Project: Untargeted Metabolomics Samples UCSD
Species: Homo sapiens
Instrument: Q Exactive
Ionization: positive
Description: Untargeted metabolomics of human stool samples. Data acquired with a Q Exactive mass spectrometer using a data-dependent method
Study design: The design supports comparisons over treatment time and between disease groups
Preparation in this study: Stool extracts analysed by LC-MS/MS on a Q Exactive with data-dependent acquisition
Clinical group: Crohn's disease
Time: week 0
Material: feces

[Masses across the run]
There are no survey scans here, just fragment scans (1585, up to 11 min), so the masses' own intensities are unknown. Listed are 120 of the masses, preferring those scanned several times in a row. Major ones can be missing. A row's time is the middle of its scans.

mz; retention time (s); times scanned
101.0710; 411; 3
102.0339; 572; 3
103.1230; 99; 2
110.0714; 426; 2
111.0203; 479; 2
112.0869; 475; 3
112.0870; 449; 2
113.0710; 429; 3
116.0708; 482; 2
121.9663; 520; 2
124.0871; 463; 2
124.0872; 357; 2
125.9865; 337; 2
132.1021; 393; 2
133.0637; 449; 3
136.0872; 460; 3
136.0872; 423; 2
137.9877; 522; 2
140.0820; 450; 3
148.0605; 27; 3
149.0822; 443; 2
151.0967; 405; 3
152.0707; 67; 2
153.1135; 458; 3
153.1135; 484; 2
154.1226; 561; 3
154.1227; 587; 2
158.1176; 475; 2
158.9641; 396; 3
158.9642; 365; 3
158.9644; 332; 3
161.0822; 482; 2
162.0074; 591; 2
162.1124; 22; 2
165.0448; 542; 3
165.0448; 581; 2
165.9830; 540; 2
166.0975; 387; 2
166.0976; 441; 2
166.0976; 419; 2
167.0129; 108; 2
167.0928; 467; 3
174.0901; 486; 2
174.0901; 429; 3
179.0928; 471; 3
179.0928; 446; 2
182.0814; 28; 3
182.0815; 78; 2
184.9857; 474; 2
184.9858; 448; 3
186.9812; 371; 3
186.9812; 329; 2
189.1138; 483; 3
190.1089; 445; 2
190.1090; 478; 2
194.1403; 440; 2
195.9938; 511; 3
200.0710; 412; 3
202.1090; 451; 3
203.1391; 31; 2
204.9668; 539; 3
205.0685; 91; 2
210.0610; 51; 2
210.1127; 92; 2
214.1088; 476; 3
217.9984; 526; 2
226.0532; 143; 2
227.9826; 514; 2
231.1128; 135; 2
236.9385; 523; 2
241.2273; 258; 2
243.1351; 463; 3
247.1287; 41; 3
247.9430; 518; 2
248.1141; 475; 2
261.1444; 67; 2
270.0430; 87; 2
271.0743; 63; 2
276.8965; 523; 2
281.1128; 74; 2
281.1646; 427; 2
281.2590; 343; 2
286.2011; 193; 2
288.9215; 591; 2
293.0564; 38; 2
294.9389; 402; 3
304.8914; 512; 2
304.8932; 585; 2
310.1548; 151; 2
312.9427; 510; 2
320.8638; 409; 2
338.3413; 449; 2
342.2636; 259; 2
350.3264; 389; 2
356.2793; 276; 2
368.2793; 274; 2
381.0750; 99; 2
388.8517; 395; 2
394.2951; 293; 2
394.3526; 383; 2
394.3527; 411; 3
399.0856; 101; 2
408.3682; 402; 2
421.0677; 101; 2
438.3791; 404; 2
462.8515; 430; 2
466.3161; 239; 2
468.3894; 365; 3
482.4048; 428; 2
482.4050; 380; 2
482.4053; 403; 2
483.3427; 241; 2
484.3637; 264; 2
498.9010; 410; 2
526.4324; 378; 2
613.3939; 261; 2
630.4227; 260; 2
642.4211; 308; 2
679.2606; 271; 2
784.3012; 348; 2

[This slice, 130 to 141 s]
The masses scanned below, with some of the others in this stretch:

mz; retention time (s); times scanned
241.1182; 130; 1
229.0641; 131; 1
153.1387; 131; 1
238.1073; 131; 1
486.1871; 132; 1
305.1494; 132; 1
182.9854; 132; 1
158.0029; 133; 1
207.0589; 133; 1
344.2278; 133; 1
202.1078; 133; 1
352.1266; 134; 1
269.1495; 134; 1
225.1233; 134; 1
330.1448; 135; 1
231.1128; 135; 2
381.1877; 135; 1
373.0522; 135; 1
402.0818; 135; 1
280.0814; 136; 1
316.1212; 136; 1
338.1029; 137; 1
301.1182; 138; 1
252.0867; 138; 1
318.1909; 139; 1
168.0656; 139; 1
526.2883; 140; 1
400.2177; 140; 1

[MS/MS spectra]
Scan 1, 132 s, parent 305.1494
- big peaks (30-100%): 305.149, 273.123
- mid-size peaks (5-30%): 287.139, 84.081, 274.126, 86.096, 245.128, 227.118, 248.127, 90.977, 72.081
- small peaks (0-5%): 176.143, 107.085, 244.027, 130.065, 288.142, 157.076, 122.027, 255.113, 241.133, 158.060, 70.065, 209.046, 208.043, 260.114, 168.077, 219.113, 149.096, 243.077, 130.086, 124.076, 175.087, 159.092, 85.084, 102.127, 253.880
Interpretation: Best ion formula, uncertain: C16H21N2O4+.
Peak assignments: m/z 305.149 C16H21N2O4+ (precursor); m/z 287.139 C16H19N2O3+ loss of H2O; m/z 273.123 C15H17N2O3+ loss of CH4O; m/z 255.113 C15H15N2O2+; m/z 248.127 C14H18NO3+ loss of C2H3NO; m/z 245.128 C14H17N2O2+ loss of C2H4O2; m/z 241.133 C15H17N2O+ loss of CH2O2 + H2O; m/z 227.118 C14H15N2O+ loss of C2H6O3; m/z 176.143 C12H18N+; m/z 157.076 C10H9N2+; m/z 130.065 C9H8N+; m/z 107.085 C8H11+; m/z 86.096 C5H12N+; m/z 84.081 C5H10N+; m/z 72.081 C4H10N+

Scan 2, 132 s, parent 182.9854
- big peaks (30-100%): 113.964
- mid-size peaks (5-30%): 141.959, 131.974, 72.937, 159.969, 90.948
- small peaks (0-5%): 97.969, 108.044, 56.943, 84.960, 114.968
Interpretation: Likely inorganic or metal-containing ion.

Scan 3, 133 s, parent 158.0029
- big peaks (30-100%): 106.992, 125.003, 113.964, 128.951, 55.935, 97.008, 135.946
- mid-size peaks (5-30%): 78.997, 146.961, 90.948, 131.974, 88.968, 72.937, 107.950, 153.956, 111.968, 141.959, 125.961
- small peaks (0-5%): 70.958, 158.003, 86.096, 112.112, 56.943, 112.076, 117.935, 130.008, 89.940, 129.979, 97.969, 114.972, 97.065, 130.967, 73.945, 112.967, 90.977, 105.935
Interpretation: Probably not a sample metabolite as such: iron adduct ion, FeC5H10O2+. This scan alone may not settle the call.

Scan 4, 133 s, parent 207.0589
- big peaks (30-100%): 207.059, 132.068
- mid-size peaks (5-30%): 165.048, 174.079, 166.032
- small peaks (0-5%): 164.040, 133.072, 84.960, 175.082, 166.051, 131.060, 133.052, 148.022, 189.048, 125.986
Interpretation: The ion is C10H11N2OS+. Class: Indoles and derivatives.
Peak assignments: m/z 207.059 C10H11N2OS+ (precursor); m/z 174.079 C10H10N2O+•; m/z 166.032 C8H8NOS+ loss of C2H3N; m/z 165.048 C8H9N2S+ loss of C2H2O; m/z 148.022 C8H6NS+ loss of C2H5NO; m/z 132.068 C8H8N2+•; m/z 131.060 C8H7N2+ loss of C2H4OS

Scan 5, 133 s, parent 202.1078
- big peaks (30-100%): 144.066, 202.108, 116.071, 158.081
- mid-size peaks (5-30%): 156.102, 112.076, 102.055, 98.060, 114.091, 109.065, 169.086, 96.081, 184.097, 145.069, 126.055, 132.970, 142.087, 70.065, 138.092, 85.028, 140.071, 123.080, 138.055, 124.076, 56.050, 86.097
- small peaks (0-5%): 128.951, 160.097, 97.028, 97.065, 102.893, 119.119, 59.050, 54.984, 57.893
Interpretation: The ion is C9H16NO4+. Class: Carboxylic acids and derivatives.
Peak assignments: m/z 202.108 C9H16NO4+ (precursor); m/z 184.097 C9H14NO3+ loss of H2O; m/z 160.097 C7H14NO3+ loss of C2H2O; m/z 158.081 C7H12NO3+ loss of C2H4O; m/z 156.102 C8H14NO2+ loss of CH2O2; m/z 144.066 C6H10NO3+ loss of C3H6O; m/z 142.087 C7H12NO2+ loss of C2H4O2; m/z 140.071 C7H10NO2+ loss of C2H6O2; m/z 138.092 C8H12NO+ loss of CH2O2 + H2O; m/z 138.055 C7H8NO2+; m/z 126.055 C6H8NO2+ loss of C3H8O2; m/z 124.076 C7H10NO+ loss of C2H6O3; m/z 123.080 C8H11O+ loss of CH5NO3; m/z 116.071 C5H10NO2+ loss of C4H6O2; m/z 114.091 C6H12NO+ loss of C3H4O3; m/z 112.076 C6H10NO+ loss of C3H6O3; m/z 109.065 C7H9O+ loss of C2H7NO3; m/z 102.055 C4H8NO2+; m/z 98.060 C5H8NO+; m/z 96.081 C6H10N+; m/z 86.097 C5H12N+; m/z 85.028 C4H5O2+; m/z 70.065 C4H8N+; m/z 56.050 C3H6N+

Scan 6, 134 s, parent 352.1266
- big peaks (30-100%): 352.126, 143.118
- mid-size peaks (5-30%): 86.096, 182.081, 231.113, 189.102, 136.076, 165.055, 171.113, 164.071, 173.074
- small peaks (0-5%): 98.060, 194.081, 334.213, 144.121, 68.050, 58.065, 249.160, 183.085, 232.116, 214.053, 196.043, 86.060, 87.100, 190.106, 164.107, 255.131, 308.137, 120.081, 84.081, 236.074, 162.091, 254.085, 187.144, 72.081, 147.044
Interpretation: Ion C17H19N3NaO4+, likely [M+Na]+ of C17H19N3O4; structure open. This ion alone may not settle the call.
Peak assignments: m/z 352.126 C17H19N3NaO4+ (precursor); m/z 231.113 C13H15N2O2+; m/z 194.081 C10H12NO3+; m/z 189.102 C11H13N2O+; m/z 182.081 C9H12NO3+; m/z 171.113 C8H15N2O2+; m/z 165.055 C9H9O3+; m/z 164.071 C9H10NO2+; m/z 143.118 C7H15N2O+; m/z 136.076 C8H10NO+; m/z 98.060 C5H8NO+; m/z 86.096 C5H12N+; m/z 86.060 C4H8NO+; m/z 68.050 C4H6N+; m/z 58.065 C3H8N+

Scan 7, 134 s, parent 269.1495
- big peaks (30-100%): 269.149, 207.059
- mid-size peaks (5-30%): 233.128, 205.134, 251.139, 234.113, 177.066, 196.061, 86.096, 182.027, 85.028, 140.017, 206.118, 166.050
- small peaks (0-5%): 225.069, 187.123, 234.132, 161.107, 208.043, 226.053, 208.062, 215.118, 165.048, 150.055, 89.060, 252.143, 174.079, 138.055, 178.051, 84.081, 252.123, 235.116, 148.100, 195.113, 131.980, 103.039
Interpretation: Best ion formula, uncertain: C13H21N2O4+.
Peak assignments: m/z 269.149 C13H21N2O4+ (precursor); m/z 251.139 C13H19N2O3+ loss of H2O; m/z 234.113 C13H16NO3+ loss of H2O + NH3; m/z 233.128 C13H17N2O2+ loss of 2 H2O; m/z 215.118 C13H15N2O+ loss of 3 H2O; m/z 206.118 C12H16NO2+ loss of CH5NO2; m/z 205.134 C12H17N2O+ loss of CH2O2 + H2O; m/z 196.061 C9H10NO4+ loss of C4H11N; m/z 187.123 C12H15N2+; m/z 166.050 C8H8NO3+; m/z 161.107 C10H13N2+; m/z 150.055 C8H8NO2+; m/z 86.096 C5H12N+; m/z 85.028 C4H5O2+

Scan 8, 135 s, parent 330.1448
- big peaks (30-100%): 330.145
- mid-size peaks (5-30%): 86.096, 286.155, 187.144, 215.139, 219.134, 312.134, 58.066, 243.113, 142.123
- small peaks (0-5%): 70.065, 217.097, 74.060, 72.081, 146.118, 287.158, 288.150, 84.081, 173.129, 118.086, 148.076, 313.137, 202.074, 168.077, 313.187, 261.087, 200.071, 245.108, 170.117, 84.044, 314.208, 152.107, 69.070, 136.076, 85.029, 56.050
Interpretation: Elutes with scan 6, and the two masses fit one molecule, C17H19N3O4, as [M+Na]+ there and [M+H]+ here. The ion is then C17H20N3O4+.
Peak assignments: m/z 330.145 C17H20N3O4+ (precursor); m/z 312.134 C17H18N3O3+ loss of H2O; m/z 286.155 C16H20N3O2+ loss of CO2; m/z 261.087 C13H13N2O4+ loss of C4H7N; m/z 243.113 C14H15N2O2+ loss of C3H5NO2; m/z 217.097 C12H13N2O2+; m/z 200.071 C12H10NO2+; m/z 170.117 C9H16NO2+; m/z 168.077 C7H10N3O2+; m/z 148.076 C9H10NO+; m/z 118.086 C5H12NO2+; m/z 86.096 C5H12N+; m/z 84.081 C5H10N+; m/z 84.044 C4H6NO+; m/z 74.060 C3H8NO+; m/z 72.081 C4H10N+; m/z 70.065 C4H8N+; m/z 58.066 C3H8N+
Possible structures for C17H19N3O4 [M+H]+ (probability): 13% O=C(O)c1cn(C2CC2)c2cc(N3CCNCC3)c(O)cc2c1=O; 3% CC1COc2c(N3CCNCC3)ccc3c(=O)c(C(=O)O)cn1c23 (in silico); 84% not listed

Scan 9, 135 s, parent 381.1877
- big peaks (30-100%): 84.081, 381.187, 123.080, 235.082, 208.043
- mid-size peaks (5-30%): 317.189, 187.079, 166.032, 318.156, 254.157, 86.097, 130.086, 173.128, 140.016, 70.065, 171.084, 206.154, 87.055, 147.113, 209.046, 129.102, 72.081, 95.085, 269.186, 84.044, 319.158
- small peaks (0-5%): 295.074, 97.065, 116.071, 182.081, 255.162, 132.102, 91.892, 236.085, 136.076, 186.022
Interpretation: Ranked ion formulas (unconfirmed): C16H33N2O4S2+, score 0.66. If right, neutral C16H32N2O4S2, [M+H]+. Assuming C16H33N2O4S2+: fragment formulas: 318.156 C15H28NO2S2+, 317.189 C15H29N2O3S+, 269.186 C14H25N2O3+, 254.157 C14H24NOS+, 235.082 C10H19O2S2+, 208.043 C10H10NO2S+, 206.154 C13H20NO+, 187.079 C9H15O2S+, 173.128 C8H17N2O2+, 171.084 C9H15OS+, 166.032 C8H8NOS+, 147.113 C6H15N2O2+, 140.016 C6H6NOS+, 130.086 C6H12NO2+, 129.102 C6H13N2O+, 123.080 C8H11O+, 116.071 C5H10NO2+, 97.065 C6H9O+, 95.085 C7H11+, 87.055 C3H7N2O+, 86.097 C5H12N+, 84.081 C5H10N+, 84.044 C4H6NO+, 72.081 C4H10N+, 70.065 C4H8N+.

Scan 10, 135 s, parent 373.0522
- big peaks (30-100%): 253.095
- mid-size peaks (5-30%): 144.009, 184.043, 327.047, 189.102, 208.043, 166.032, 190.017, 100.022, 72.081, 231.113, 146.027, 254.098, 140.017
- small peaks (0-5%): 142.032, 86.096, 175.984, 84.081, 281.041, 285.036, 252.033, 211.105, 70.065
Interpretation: Best formula C14H16N2O6S2 as [M+H]+; not identified further.
Peak assignments: m/z 327.047 C13H15N2O4S2+ loss of CH2O2; m/z 253.095 C12H15NO5+•; m/z 231.113 C13H15N2O2+; m/z 208.043 C10H10NO2S+; m/z 190.017 C6H8NO4S+; m/z 189.102 C11H13N2O+; m/z 184.043 C8H10NO2S+; m/z 166.032 C8H8NOS+; m/z 146.027 C5H8NO2S+; m/z 140.017 C6H6NOS+; m/z 100.022 C4H6NS+; m/z 72.081 C4H10N+

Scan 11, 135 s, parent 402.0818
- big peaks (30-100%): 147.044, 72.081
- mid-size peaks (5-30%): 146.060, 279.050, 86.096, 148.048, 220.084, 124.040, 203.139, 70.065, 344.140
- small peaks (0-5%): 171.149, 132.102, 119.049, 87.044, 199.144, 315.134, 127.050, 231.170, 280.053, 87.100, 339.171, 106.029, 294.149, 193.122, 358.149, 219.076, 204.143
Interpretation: Ion C19H16NO9+, likely [M+H]+ of C19H15NO9; structure open. Class: Carboxylic acids and derivatives. This scan alone may not settle the call.
Peak assignments: m/z 279.050 C13H11O7+; m/z 147.044 C9H7O2+; m/z 146.060 C9H8NO+; m/z 124.040 C6H6NO2+; m/z 119.049 C8H7O+; m/z 70.065 C4H8N+
Possible structures for C19H15NO9 [M+H]+ (probability): 19% O=C(C=Cc1ccc(O)cc1)OC(C(=O)O)C(OC(=O)c1cccnc1)C(=O)O (in silico); 81% not listed

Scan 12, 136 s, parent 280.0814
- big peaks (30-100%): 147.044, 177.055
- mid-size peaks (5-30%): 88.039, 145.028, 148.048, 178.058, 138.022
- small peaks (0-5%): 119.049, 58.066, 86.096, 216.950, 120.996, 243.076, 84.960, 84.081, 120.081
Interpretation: Ranked ion formulas (unconfirmed): C13H14NO6+, score 0.79. If right, neutral C13H13NO6, [M+H]+. Assuming C13H14NO6+: fragments: 177.055 C10H9O3+, 147.044 C9H7O2+, 145.028 C9H5O2+, 88.039 C3H6NO2+.

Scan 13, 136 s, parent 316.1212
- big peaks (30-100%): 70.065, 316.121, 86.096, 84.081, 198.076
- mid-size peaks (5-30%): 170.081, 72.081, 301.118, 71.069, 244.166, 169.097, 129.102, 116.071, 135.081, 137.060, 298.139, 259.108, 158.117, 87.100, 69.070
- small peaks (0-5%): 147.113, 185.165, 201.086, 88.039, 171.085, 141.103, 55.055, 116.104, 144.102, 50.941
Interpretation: Low-mass fragments fit 170.081 C8H12NO3+, 158.117 C8H16NO2+, 137.060 C8H9O2+, 135.081 C9H11O+, 116.071 C5H10NO2+, 86.096 C5H12N+, 84.081 C5H10N+, 72.081 C4H10N+, 70.065 C4H8N+, 69.070 C5H9+. Ranked ion formulas (unconfirmed): C14H22NO5S+, score 0.41.

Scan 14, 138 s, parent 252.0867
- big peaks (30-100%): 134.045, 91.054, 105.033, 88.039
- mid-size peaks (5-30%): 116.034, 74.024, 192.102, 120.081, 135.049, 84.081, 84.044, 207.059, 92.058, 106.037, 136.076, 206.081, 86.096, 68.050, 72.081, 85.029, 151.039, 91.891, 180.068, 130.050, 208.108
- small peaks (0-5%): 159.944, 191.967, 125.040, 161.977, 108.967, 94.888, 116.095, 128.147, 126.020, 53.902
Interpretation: [M+H]+ of C12H13NO5. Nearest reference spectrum Phenylacetylaspartic acid, O=C(O)CC(NC(=O)Cc1ccccc1)C(=O)O; the fit is partial, so an isomer is as likely. (Organic acids and derivatives / Carboxylic acids and derivatives).
Peak assignments: m/z 206.081 C11H12NO3+ loss of CH2O2; m/z 136.076 C8H10NO+; m/z 134.045 C4H8NO4+; m/z 116.034 C4H6NO3+; m/z 91.054 C7H7+; m/z 88.039 C3H6NO2+; m/z 74.024 C2H4NO2+

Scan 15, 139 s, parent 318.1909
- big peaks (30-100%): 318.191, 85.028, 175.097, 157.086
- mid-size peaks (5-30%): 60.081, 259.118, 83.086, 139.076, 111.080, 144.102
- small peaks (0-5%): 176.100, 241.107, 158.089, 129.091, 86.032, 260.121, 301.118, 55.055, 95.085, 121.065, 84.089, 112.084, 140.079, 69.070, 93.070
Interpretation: Tentatively the lipid CAR 8:1;O2 (C15H27NO6, [M+H]+).
Peak assignments: m/z 318.191 C15H28NO6+ (precursor); m/z 259.118 C12H19O6+ loss of C3H9N; m/z 241.107 C12H17O5+; m/z 175.097 C8H15O4+; m/z 157.086 C8H13O3+; m/z 144.102 C7H14NO2+; m/z 139.076 C8H11O2+; m/z 129.091 C7H13O2+; m/z 111.080 C7H11O+; m/z 85.028 C4H5O2+; m/z 83.086 C6H11+; m/z 60.081 C3H10N+

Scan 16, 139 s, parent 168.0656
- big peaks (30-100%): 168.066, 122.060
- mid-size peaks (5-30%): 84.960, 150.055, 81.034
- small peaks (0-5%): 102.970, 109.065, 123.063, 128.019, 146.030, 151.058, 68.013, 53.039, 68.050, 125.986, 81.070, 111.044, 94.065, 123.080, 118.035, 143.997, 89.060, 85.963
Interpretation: Ion C8H10NO3+, likely [M+H]+ of C8H9NO3; structure open.
Peak assignments: m/z 168.066 C8H10NO3+ (precursor); m/z 150.055 C8H8NO2+ loss of H2O; m/z 122.060 C7H8NO+ loss of CH2O2; m/z 109.065 C7H9O+ loss of CHNO2; m/z 81.034 C5H5O+ loss of C3H5NO2; m/z 68.050 C4H6N+; m/z 68.013 C3H2NO+; m/z 53.039 C4H5+

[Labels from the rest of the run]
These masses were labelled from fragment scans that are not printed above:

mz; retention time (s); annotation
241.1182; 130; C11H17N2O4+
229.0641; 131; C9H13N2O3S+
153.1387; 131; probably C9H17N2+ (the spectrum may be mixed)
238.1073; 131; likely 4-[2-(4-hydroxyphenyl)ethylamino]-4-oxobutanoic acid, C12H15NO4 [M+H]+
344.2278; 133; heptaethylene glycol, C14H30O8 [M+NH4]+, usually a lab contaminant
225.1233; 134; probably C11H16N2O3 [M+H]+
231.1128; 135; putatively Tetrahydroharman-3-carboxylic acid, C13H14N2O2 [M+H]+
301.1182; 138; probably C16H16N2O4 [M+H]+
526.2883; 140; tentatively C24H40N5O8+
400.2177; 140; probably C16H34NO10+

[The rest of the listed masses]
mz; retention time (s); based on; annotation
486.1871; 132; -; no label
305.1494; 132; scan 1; tentatively C16H21N2O4+
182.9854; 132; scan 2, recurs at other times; probably an inorganic or metal-containing ion (perhaps background, or a peak's tail)
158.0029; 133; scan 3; probably an iron adduct ion
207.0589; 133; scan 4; C10H11N2OS+
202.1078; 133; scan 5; C9H16NO4+
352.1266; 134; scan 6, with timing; probably [M+Na]+ of the molecule that gives 330.1448 (C17H19N3O4)
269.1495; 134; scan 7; tentatively C13H21N2O4+
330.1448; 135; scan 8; probably C17H19N3O4 [M+H]+
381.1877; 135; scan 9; no label
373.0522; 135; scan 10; probably C14H16N2O6S2 [M+H]+
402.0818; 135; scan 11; probably C19H15NO9 [M+H]+
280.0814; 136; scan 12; no label
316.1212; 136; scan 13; no label
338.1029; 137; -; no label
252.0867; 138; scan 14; tentatively Phenylacetylaspartic acid or an isomer, C12H13NO5 [M+H]+
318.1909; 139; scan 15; tentatively CAR 8:1;O2, C15H27NO6 [M+H]+
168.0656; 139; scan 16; probably C8H9NO3 [M+H]+

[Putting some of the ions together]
- At 135 s, 2 masses probably come from one molecule, C17H19N3O4: 330.1448 [M+H]+ and 352.1266 [M+Na]+.